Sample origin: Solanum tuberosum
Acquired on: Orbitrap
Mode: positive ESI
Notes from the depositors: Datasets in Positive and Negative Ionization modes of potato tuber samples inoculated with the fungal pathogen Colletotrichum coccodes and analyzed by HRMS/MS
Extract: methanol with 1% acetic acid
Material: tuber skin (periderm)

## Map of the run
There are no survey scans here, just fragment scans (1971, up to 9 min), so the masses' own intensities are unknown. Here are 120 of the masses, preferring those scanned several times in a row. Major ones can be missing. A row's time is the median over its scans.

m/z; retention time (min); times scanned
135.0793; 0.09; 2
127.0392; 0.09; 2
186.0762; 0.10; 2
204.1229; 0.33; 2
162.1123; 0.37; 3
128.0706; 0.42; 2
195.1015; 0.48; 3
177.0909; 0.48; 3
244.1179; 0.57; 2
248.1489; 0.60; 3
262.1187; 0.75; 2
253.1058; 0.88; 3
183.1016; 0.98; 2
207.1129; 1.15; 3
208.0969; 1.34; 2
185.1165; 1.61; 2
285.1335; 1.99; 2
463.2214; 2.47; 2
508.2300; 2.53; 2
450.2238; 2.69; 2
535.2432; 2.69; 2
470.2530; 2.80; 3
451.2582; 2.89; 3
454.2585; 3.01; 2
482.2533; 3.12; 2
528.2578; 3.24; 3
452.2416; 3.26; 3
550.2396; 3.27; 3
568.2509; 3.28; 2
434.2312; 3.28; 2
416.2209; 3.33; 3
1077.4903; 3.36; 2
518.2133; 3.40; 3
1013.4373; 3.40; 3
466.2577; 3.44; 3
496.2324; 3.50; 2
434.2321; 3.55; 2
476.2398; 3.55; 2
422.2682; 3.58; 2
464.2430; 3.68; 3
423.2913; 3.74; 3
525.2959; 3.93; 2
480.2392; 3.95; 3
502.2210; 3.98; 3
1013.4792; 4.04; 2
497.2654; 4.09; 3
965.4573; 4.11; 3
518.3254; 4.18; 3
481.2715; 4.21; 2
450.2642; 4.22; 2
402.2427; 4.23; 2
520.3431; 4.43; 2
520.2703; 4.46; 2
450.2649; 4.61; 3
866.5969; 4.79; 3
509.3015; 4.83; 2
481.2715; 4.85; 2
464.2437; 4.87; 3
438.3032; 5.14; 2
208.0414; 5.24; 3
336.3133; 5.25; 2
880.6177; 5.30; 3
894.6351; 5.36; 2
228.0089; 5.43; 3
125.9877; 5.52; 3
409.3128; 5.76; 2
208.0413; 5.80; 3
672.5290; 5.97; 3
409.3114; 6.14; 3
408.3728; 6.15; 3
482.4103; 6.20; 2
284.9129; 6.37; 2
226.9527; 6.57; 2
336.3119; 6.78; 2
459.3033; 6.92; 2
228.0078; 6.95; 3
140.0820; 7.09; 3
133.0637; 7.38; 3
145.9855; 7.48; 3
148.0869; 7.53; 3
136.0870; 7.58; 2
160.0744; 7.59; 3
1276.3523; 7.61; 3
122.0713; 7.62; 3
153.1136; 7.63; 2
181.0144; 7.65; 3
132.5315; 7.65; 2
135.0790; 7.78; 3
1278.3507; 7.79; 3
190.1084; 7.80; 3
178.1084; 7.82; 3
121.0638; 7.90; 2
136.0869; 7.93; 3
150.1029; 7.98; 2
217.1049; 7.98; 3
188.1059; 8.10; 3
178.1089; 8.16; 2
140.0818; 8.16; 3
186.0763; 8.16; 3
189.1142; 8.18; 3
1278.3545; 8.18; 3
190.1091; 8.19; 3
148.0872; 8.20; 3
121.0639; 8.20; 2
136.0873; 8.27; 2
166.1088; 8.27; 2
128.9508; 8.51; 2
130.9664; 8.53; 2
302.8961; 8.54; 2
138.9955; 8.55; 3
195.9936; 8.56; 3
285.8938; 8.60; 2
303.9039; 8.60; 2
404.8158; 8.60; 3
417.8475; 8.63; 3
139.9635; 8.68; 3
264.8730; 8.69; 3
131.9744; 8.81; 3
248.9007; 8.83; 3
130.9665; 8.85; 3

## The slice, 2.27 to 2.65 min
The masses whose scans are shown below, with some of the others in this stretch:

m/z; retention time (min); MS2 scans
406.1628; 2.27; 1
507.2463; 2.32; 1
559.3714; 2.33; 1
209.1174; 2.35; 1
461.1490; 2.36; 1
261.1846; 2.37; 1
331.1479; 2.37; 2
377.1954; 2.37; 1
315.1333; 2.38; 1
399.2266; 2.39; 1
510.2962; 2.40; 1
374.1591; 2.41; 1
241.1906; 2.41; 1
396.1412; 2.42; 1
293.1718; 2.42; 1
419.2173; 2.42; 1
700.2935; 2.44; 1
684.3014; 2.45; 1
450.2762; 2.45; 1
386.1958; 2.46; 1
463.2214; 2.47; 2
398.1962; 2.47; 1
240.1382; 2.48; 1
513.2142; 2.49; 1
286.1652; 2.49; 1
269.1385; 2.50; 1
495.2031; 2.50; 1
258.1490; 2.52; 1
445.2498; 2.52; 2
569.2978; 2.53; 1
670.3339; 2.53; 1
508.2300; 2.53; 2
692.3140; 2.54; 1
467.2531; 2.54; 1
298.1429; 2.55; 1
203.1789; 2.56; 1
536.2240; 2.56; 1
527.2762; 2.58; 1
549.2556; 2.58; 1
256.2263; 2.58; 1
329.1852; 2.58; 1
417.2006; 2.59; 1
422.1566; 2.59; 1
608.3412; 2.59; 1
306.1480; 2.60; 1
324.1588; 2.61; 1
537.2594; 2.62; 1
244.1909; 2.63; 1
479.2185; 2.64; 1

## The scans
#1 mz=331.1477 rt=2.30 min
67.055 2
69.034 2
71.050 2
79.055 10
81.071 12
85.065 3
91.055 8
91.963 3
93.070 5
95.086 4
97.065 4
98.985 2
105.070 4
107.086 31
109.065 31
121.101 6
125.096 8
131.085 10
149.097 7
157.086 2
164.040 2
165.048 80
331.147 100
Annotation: Ion formula probably C18H23N2O2S+. Confidence 0.65.
Peaks:
  79.055: C6H7+
  81.071: C6H9+
  85.065: C5H9O+
  91.055: C7H7+
  93.070: C7H9+
  95.086: C7H11+
  97.065: C6H9O+
  105.070: C8H9+
  107.086: C8H11+
  109.065: C7H9O+
  121.101: C9H13+
  125.096: C8H13O+
  131.085: C10H11+
  149.097: C10H13O+
  165.048: C8H9N2S+
  331.147: precursor

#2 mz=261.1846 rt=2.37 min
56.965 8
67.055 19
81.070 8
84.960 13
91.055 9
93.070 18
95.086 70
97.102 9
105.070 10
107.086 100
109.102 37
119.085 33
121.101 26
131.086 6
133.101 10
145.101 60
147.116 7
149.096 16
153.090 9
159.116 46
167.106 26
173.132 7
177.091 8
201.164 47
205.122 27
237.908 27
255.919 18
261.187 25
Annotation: Ion formula C17H25O2+; adduct and structure open. Confidence 1.00. Likely class: Prenol lipids.
Peaks:
  67.055: C5H7+
  81.070: C6H9+
  91.055: C7H7+
  93.070: C7H9+
  95.086: C7H11+
  97.102: C7H13+
  105.070: C8H9+
  107.086: C8H11+
  109.102: C8H13+
  119.085: C9H11+
  121.101: C9H13+
  131.086: C10H11+
  133.101: C10H13+
  145.101: C11H13+
  147.116: C11H15+
  149.096: C10H13O+
  153.090: C9H13O2+
  159.116: C12H15+
  167.106: C10H15O2+ (C7H10 lost)
  173.132: C13H17+ (C4H8O2 lost)
  177.091: C11H13O2+ (C6H12 lost)
  201.164: C15H21+ (C2H4O2 lost)
  205.122: C13H17O2+ (C4H8 lost)
  261.187: precursor

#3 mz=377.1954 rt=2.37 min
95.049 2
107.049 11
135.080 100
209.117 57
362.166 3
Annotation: [M+H]+ of C21H28O6, probably Bisphenol A bis(2,3-dihydroxypropyl) ether, CC(C)(c1ccc(OCC(O)CO)cc1)c1ccc(OCC(O)CO)cc1. Confidence 0.85. Likely class: Benzene and substituted derivatives.
Peaks:
  107.049: C7H7O+
  135.080: C9H11O+
  209.117: C12H17O3+ from *C(C)(C)c1ccc(OCC(O)CO)cc1
Candidates for C21H28O6 [M+H]+, with the chance of each:
  Bisphenol A bis(2,3-dihydroxypropyl) ether, CC(C)(c1ccc(OCC(O)CO)cc1)c1ccc(OCC(O)CO)cc1 85%
  none of these 15%

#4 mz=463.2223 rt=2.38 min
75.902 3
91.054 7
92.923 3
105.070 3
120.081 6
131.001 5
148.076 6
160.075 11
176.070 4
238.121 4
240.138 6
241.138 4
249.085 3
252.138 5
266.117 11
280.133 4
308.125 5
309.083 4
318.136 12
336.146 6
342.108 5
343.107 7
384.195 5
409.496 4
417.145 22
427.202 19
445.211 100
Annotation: C27H31N2O5+; most likely C27H30N2O5 as [M+H]+. No structure assigned. Confidence 0.73.
Peaks:
  91.054: C7H7+
  120.081: C8H10N+
  148.076: C9H10NO+
  160.075: C10H10NO+
  240.138: C16H18NO+
  252.138: C17H18NO+
  266.117: C17H16NO2+
  280.133: C18H18NO2+
  318.136: C17H20NO5+
  427.202: C27H27N2O3+ (2 H2O lost)
  445.211: C27H29N2O4+ (H2O lost)

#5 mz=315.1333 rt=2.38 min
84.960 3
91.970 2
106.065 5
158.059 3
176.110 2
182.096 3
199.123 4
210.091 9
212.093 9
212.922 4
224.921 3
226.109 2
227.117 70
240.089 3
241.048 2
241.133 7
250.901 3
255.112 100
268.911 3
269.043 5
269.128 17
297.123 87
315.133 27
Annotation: C17H19N2O4+; most likely C17H18N2O4 as [M+H]+. No structure assigned. Confidence 0.95.
Peaks:
  106.065: C7H8N+
  199.123: C13H15N2+
  210.091: C14H12NO+
  212.093: C10H14NO4+
  227.117: C14H15N2O+ (C3H4O3 lost)
  241.133: C15H17N2O+ (C2H2O3 lost)
  255.112: C15H15N2O2+ (C2H4O2 lost)
  269.128: C16H17N2O2+ (CH2O2 lost)
  297.123: C17H17N2O3+ (H2O lost)
  315.133: precursor

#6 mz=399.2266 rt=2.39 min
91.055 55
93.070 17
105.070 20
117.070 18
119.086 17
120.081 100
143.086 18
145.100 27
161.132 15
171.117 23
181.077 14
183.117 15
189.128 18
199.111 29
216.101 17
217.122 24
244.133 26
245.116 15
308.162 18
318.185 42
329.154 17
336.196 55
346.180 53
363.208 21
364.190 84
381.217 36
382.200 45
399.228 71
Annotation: C23H31N2O4+; most likely C23H30N2O4 as [M+H]+. No structure assigned. Confidence 0.72.
Peaks:
  91.055: C7H7+
  93.070: C7H9+
  105.070: C8H9+
  117.070: C9H9+
  119.086: C9H11+
  120.081: C8H10N+
  143.086: C11H11+
  161.132: C12H17+
  171.117: C13H15+
  181.077: C12H9N2+
  183.117: C14H15+
  189.128: C13H17O+
  199.111: C14H15O+
  216.101: C13H14NO2+
  217.122: C14H17O2+
  244.133: C15H18NO2+
  318.185: C22H24NO+
  336.196: C22H26NO2+ (CH5NO2 lost)
  346.180: C23H24NO2+ (2 H2O + NH3 lost)
  363.208: C23H27N2O2+ (2 H2O lost)
  364.190: C23H26NO3+ (H2O + NH3 lost)
  381.217: C23H29N2O3+ (H2O lost)
  382.200: C23H28NO4+ (NH3 lost)
  399.228: precursor

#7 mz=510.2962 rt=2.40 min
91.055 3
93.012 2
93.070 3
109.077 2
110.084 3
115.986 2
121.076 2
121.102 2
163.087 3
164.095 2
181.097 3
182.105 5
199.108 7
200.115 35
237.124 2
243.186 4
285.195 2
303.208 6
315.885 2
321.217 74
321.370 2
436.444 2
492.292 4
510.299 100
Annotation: Tentative formulas, best first: C29H40N3O5+, score 0.09.

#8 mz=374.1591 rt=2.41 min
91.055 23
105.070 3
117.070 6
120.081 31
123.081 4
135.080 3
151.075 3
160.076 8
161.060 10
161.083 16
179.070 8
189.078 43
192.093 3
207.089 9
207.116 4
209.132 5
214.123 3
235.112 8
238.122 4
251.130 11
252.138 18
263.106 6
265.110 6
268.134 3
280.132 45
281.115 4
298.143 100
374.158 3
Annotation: C20H24NO6+; most likely C20H23NO6 as [M+H]+. No structure assigned. Confidence 0.80.
Peaks:
  91.055: C7H7+
  117.070: C9H9+
  120.081: C8H10N+
  160.076: C10H10NO+
  161.060: C10H9O2+
  161.083: C10H11NO+•
  179.070: C10H11O3+
  189.078: C11H11NO2+•
  235.112: C17H15O+
  251.130: C14H19O4+
  252.138: C17H18NO+
  263.106: C18H15O2+
  265.110: C14H17O5+
  280.132: C18H18NO2+ (C2H6O4 lost)
  298.143: C18H20NO3+ (C2H4O3 lost)
  374.158: precursor

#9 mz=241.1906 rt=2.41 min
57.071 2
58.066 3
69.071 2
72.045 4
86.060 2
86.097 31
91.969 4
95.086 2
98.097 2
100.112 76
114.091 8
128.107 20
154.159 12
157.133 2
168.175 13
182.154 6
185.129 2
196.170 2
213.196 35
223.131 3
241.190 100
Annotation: Ion formula C13H25N2O2+; adduct and structure open. Confidence 1.00. Likely class: Carboxylic acids and derivatives.
Peaks:
  72.045: C3H6NO+
  86.097: C5H12N+
  100.112: C6H14N+
  114.091: C6H12NO+
  128.107: C7H14NO+
  154.159: C10H20N+ (C3H5NO2 lost)
  168.175: C11H22N+ (C2H3NO2 lost)
  182.154: C11H20NO+ (C2H5NO lost)
  213.196: C12H25N2O+ (CO lost)
  241.190: precursor

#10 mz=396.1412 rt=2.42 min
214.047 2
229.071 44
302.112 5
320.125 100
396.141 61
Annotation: Comes out with scan 8, and together they fit one molecule, C20H23NO6, as [M+H]+ there and [M+Na]+ here. The ion is then C20H23NNaO6+.
Peaks:
  229.071: C10H13O6+
  320.125: C18H19NNaO3+ (C2H4O3 lost)
  396.141: precursor

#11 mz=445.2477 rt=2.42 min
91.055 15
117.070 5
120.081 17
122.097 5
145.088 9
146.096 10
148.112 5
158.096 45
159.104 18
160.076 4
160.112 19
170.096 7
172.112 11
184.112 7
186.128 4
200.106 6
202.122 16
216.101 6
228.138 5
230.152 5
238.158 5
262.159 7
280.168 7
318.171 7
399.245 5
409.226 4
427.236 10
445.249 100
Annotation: C28H33N2O3+; most likely C28H32N2O3 as [M+H]+. No structure assigned. Confidence 0.75.
Peaks:
  91.055: C7H7+
  117.070: C9H9+
  120.081: C8H10N+
  122.097: C8H12N+
  145.088: C10H11N+•
  146.096: C10H12N+
  148.112: C10H14N+
  158.096: C11H12N+
  159.104: C11H13N+•
  160.076: C10H10NO+
  160.112: C11H14N+
  172.112: C12H14N+
  184.112: C13H14N+
  186.128: C13H16N+
  216.101: C13H14NO2+
  228.138: C15H18NO+
  238.158: C17H20N+
  262.159: C19H20N+
  399.245: C27H31N2O+ (CH2O2 lost)
  409.226: C28H29N2O+ (2 H2O lost)
  445.249: precursor

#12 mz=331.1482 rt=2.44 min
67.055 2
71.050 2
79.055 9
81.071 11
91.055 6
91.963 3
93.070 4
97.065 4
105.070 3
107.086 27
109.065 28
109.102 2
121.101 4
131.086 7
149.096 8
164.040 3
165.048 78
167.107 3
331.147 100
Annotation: Ion formula probably C18H23N2O2S+. Confidence 0.65.
Peaks:
  79.055: C6H7+
  81.071: C6H9+
  91.055: C7H7+
  93.070: C7H9+
  97.065: C6H9O+
  105.070: C8H9+
  107.086: C8H11+
  109.065: C7H9O+
  121.101: C9H13+
  131.086: C10H11+
  149.096: C10H13O+
  165.048: C8H9N2S+
  331.147: precursor

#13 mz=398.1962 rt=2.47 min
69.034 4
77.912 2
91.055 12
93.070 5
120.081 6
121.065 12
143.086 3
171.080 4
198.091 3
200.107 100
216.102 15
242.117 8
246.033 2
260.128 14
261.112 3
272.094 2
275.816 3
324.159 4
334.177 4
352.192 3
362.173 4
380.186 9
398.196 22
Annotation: Ion formula probably C23H28NO5+. Another ion of the same compound would help confirm this. Confidence 0.86.
Peaks:
  91.055: C7H7+
  93.070: C7H9+
  120.081: C8H10N+
  121.065: C8H9O+
  171.080: C12H11O+
  200.107: C13H14NO+
  216.102: C13H14NO2+
  242.117: C15H16NO2+
  260.128: C15H18NO3+
  380.186: C23H26NO4+ (H2O lost)
  398.196: precursor

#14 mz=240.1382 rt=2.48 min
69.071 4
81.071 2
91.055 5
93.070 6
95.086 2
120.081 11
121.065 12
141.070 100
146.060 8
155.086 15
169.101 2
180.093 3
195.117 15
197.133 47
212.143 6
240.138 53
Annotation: Ion formula C16H18NO+; adduct and structure open. Confidence 0.98.
Peaks:
  91.055: C7H7+
  93.070: C7H9+
  120.081: C8H10N+
  121.065: C8H9O+
  141.070: C11H9+ (C5H9NO lost)
  146.060: C9H8NO+ (C7H10 lost)
  155.086: C12H11+ (C4H7NO lost)
  195.117: C15H15+ (CH3NO lost)
  197.133: C15H17+ (HNCO lost)
  212.143: C15H18N+ (CO lost)
  240.138: precursor

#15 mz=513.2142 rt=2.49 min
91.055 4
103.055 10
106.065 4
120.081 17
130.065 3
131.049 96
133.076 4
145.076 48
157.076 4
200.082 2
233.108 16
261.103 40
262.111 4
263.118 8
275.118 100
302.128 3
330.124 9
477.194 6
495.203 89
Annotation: C29H29N4O5+; most likely C29H28N4O5 as [M+H]+. No structure assigned. Confidence 0.99. Likely class: Carboxylic acids and derivatives.
Peaks:
  103.055: C8H7+
  120.081: C8H10N+
  131.049: C9H7O+
  145.076: C9H9N2+
  157.076: C10H9N2+
  233.108: C16H13N2+
  261.103: C17H13N2O+
  263.118: C17H15N2O+
  275.118: C18H15N2O+
  330.124: C20H16N3O2+
  477.194: C29H25N4O3+ (2 H2O lost)
  495.203: C29H27N4O4+ (H2O lost)

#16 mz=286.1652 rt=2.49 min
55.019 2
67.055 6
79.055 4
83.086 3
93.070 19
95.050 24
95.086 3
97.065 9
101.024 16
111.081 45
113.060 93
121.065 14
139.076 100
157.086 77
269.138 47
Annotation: C14H24NO5+; most likely C14H20O5 as [M+NH4]+. No structure assigned. Confidence 0.98.
Peaks:
  67.055: C5H7+
  79.055: C6H7+
  93.070: C7H9+
  95.050: C6H7O+
  97.065: C6H9O+
  101.024: C4H5O3+
  111.081: C7H11O+
  113.060: C6H9O2+
  121.065: C8H9O+
  139.076: C8H11O2+
  157.086: C8H13O3+
  269.138: C14H21O5+ (NH3 lost)
Candidates for C14H20O5 [M+NH4]+, with the chance of each:
  CC1CC=CC(=O)OC(C)CCC(O)C=CC(=O)O1 15%
  Colletol, CC1CC=CC(=O)OC(C)CC(O)CC=CC(=O)O1 4%
  none of these 81%

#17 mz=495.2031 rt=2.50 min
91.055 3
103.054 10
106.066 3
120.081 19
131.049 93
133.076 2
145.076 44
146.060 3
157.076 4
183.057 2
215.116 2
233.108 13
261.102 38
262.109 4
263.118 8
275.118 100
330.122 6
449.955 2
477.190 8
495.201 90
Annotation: Appears at about the same time as scan 15, and together they fit one molecule, C29H28N4O5, as [M+H]+ there and [M+H-H2O]+ here. The ion is then C29H27N4O4+.
Peaks:
  103.054: C8H7+
  120.081: C8H10N+
  131.049: C9H7O+
  145.076: C9H9N2+
  157.076: C10H9N2+
  233.108: C16H13N2+
  261.102: C17H13N2O+
  262.109: C14H16NO4+
  263.118: C17H15N2O+
  275.118: C18H15N2O+
  495.201: precursor

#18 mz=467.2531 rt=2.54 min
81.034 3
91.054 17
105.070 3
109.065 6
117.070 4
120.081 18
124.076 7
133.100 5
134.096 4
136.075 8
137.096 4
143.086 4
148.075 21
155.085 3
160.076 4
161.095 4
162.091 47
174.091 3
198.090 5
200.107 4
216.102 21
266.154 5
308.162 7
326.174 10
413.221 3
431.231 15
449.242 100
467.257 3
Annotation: C27H35N2O5+; most likely C27H34N2O5 as [M+H]+. No structure assigned. Confidence 0.84.
Peaks:
  91.054: C7H7+
  109.065: C7H9O+
  117.070: C9H9+
  120.081: C8H10N+
  124.076: C7H10NO+
  136.075: C8H10NO+
  148.075: C9H10NO+
  160.076: C10H10NO+
  216.102: C13H14NO2+
  266.154: C18H20NO+
  449.242: C27H33N2O4+ (H2O lost)
  467.257: precursor

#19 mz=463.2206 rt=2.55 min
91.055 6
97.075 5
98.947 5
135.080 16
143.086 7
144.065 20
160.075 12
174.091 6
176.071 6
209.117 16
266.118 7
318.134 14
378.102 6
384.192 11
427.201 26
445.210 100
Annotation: C27H31N2O5+; most likely C27H30N2O5 as [M+H]+. No structure assigned.

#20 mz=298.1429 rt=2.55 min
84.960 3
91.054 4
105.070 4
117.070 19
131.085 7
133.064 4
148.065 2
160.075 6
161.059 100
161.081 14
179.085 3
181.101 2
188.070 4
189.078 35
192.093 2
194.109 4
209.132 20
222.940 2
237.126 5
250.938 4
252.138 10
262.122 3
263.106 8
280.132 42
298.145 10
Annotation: C18H20NO3+; most likely C18H19NO3 as [M+H]+. No structure assigned. Confidence 0.86.
Peaks:
  91.054: C7H7+
  105.070: C8H9+
  117.070: C9H9+
  131.085: C10H11+
  133.064: C9H9O+
  160.075: C10H10NO+
  161.059: C10H9O2+
  189.078: C11H11NO2+•
  209.132: C16H17+ (C2H3NO3 lost)
  252.138: C17H18NO+ (CH2O2 lost)
  263.106: C18H15O2+ (H2O + NH3 lost)
  280.132: C18H18NO2+ (H2O lost)
  298.145: precursor

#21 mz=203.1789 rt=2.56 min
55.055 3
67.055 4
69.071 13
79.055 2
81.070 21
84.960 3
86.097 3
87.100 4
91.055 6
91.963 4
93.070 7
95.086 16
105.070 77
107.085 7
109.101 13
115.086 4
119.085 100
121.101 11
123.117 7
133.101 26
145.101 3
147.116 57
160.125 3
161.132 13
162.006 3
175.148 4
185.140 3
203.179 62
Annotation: Ion formula C15H23+; adduct and structure open. Confidence 1.00.
Peaks:
  67.055: C5H7+
  69.071: C5H9+
  81.070: C6H9+
  91.055: C7H7+
  93.070: C7H9+
  95.086: C7H11+
  105.070: C8H9+ (C7H14 lost)
  107.085: C8H11+ (C7H12 lost)
  109.101: C8H13+ (C7H10 lost)
  119.085: C9H11+ (C6H12 lost)
  121.101: C9H13+ (C6H10 lost)
  123.117: C9H15+ (C6H8 lost)
  133.101: C10H13+ (C5H10 lost)
  147.116: C11H15+ (C4H8 lost)
  175.148: C13H19+ (C2H4 lost)
  203.179: precursor

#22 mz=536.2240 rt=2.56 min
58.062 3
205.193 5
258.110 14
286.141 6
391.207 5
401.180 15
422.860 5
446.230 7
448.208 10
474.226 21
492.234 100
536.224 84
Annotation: C28H35NNaO8+; most likely C28H35NO8 as [M+Na]+. No structure assigned.

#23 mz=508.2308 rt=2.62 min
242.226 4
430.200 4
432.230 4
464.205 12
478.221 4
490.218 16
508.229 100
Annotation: Ion formula probably C27H35NNaO7+. Confidence 0.56.
Peaks:
  432.230: C26H33NaO4+•
  464.205: C25H31NNaO6+ (C2H4O lost)
  478.221: C26H33NNaO6+ (CH2O lost)
  508.229: precursor

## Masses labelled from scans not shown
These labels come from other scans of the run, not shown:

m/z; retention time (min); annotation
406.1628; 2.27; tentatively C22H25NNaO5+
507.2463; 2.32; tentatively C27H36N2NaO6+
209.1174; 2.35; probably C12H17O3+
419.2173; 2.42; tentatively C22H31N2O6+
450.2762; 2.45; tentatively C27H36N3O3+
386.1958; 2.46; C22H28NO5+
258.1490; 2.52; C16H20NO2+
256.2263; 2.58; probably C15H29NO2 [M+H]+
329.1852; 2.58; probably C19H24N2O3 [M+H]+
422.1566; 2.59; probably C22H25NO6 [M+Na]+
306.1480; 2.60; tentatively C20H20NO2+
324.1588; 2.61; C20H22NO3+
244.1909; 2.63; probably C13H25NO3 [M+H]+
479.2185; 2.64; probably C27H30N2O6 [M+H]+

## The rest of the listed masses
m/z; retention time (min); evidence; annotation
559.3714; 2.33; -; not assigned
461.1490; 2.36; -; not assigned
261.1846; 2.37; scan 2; C17H25O2+
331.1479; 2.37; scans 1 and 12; tentatively C18H23N2O2S+
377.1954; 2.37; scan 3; likely Bisphenol A bis(2,3-dihydroxypropyl) ether, C21H28O6 [M+H]+, usually a lab contaminant
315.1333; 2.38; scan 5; probably C17H18N2O4 [M+H]+
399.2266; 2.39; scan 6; probably C23H30N2O4 [M+H]+
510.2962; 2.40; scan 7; not assigned
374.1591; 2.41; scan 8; probably C20H23NO6 [M+H]+
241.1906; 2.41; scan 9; C13H25N2O2+
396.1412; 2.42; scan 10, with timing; probably [M+Na]+ of the molecule that gives 374.1591 (C20H23NO6)
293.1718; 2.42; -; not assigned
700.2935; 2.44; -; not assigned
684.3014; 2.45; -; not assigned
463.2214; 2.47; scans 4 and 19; probably C27H30N2O5 [M+H]+
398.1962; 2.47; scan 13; tentatively C23H28NO5+
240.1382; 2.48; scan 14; C16H18NO+
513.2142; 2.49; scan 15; probably C29H28N4O5 [M+H]+
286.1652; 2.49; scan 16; probably C14H20O5 [M+NH4]+
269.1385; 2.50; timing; probably [M+H]+ of the molecule that gives 286.1652 (C14H20O5)
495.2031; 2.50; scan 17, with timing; probably [M+H-H2O]+ of the molecule that gives 513.2142 (C29H28N4O5)
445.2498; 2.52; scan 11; probably C28H32N2O3 [M+H]+
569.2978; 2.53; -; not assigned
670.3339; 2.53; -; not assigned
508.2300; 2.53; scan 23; tentatively C27H35NNaO7+
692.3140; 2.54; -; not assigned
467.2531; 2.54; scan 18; probably C27H34N2O5 [M+H]+
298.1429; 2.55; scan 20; probably C18H19NO3 [M+H]+
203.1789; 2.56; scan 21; C15H23+
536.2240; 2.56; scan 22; probably C28H35NO8 [M+Na]+
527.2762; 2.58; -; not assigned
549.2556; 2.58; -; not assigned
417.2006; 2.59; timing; probably [M+NH4]+ of the molecule that gives 422.1566 (C22H25NO6)
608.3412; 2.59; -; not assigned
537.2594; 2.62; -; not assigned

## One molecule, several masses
- At 2.41 min, 2 masses probably come from one molecule, C20H23NO6: 374.1591 [M+H]+ and 396.1412 [M+Na]+.
- At 2.49 min, 2 masses probably come from one molecule, C29H28N4O5: 513.2142 [M+H]+ and 495.2031 [M+H-H2O]+.
- At 2.49 min, 2 masses probably come from one molecule, C14H20O5: 286.1652 [M+NH4]+ and 269.1385 [M+H]+.
- At 2.59 min, 2 masses probably come from one molecule, C22H25NO6: 422.1566 [M+Na]+ and 417.2006 [M+NH4]+.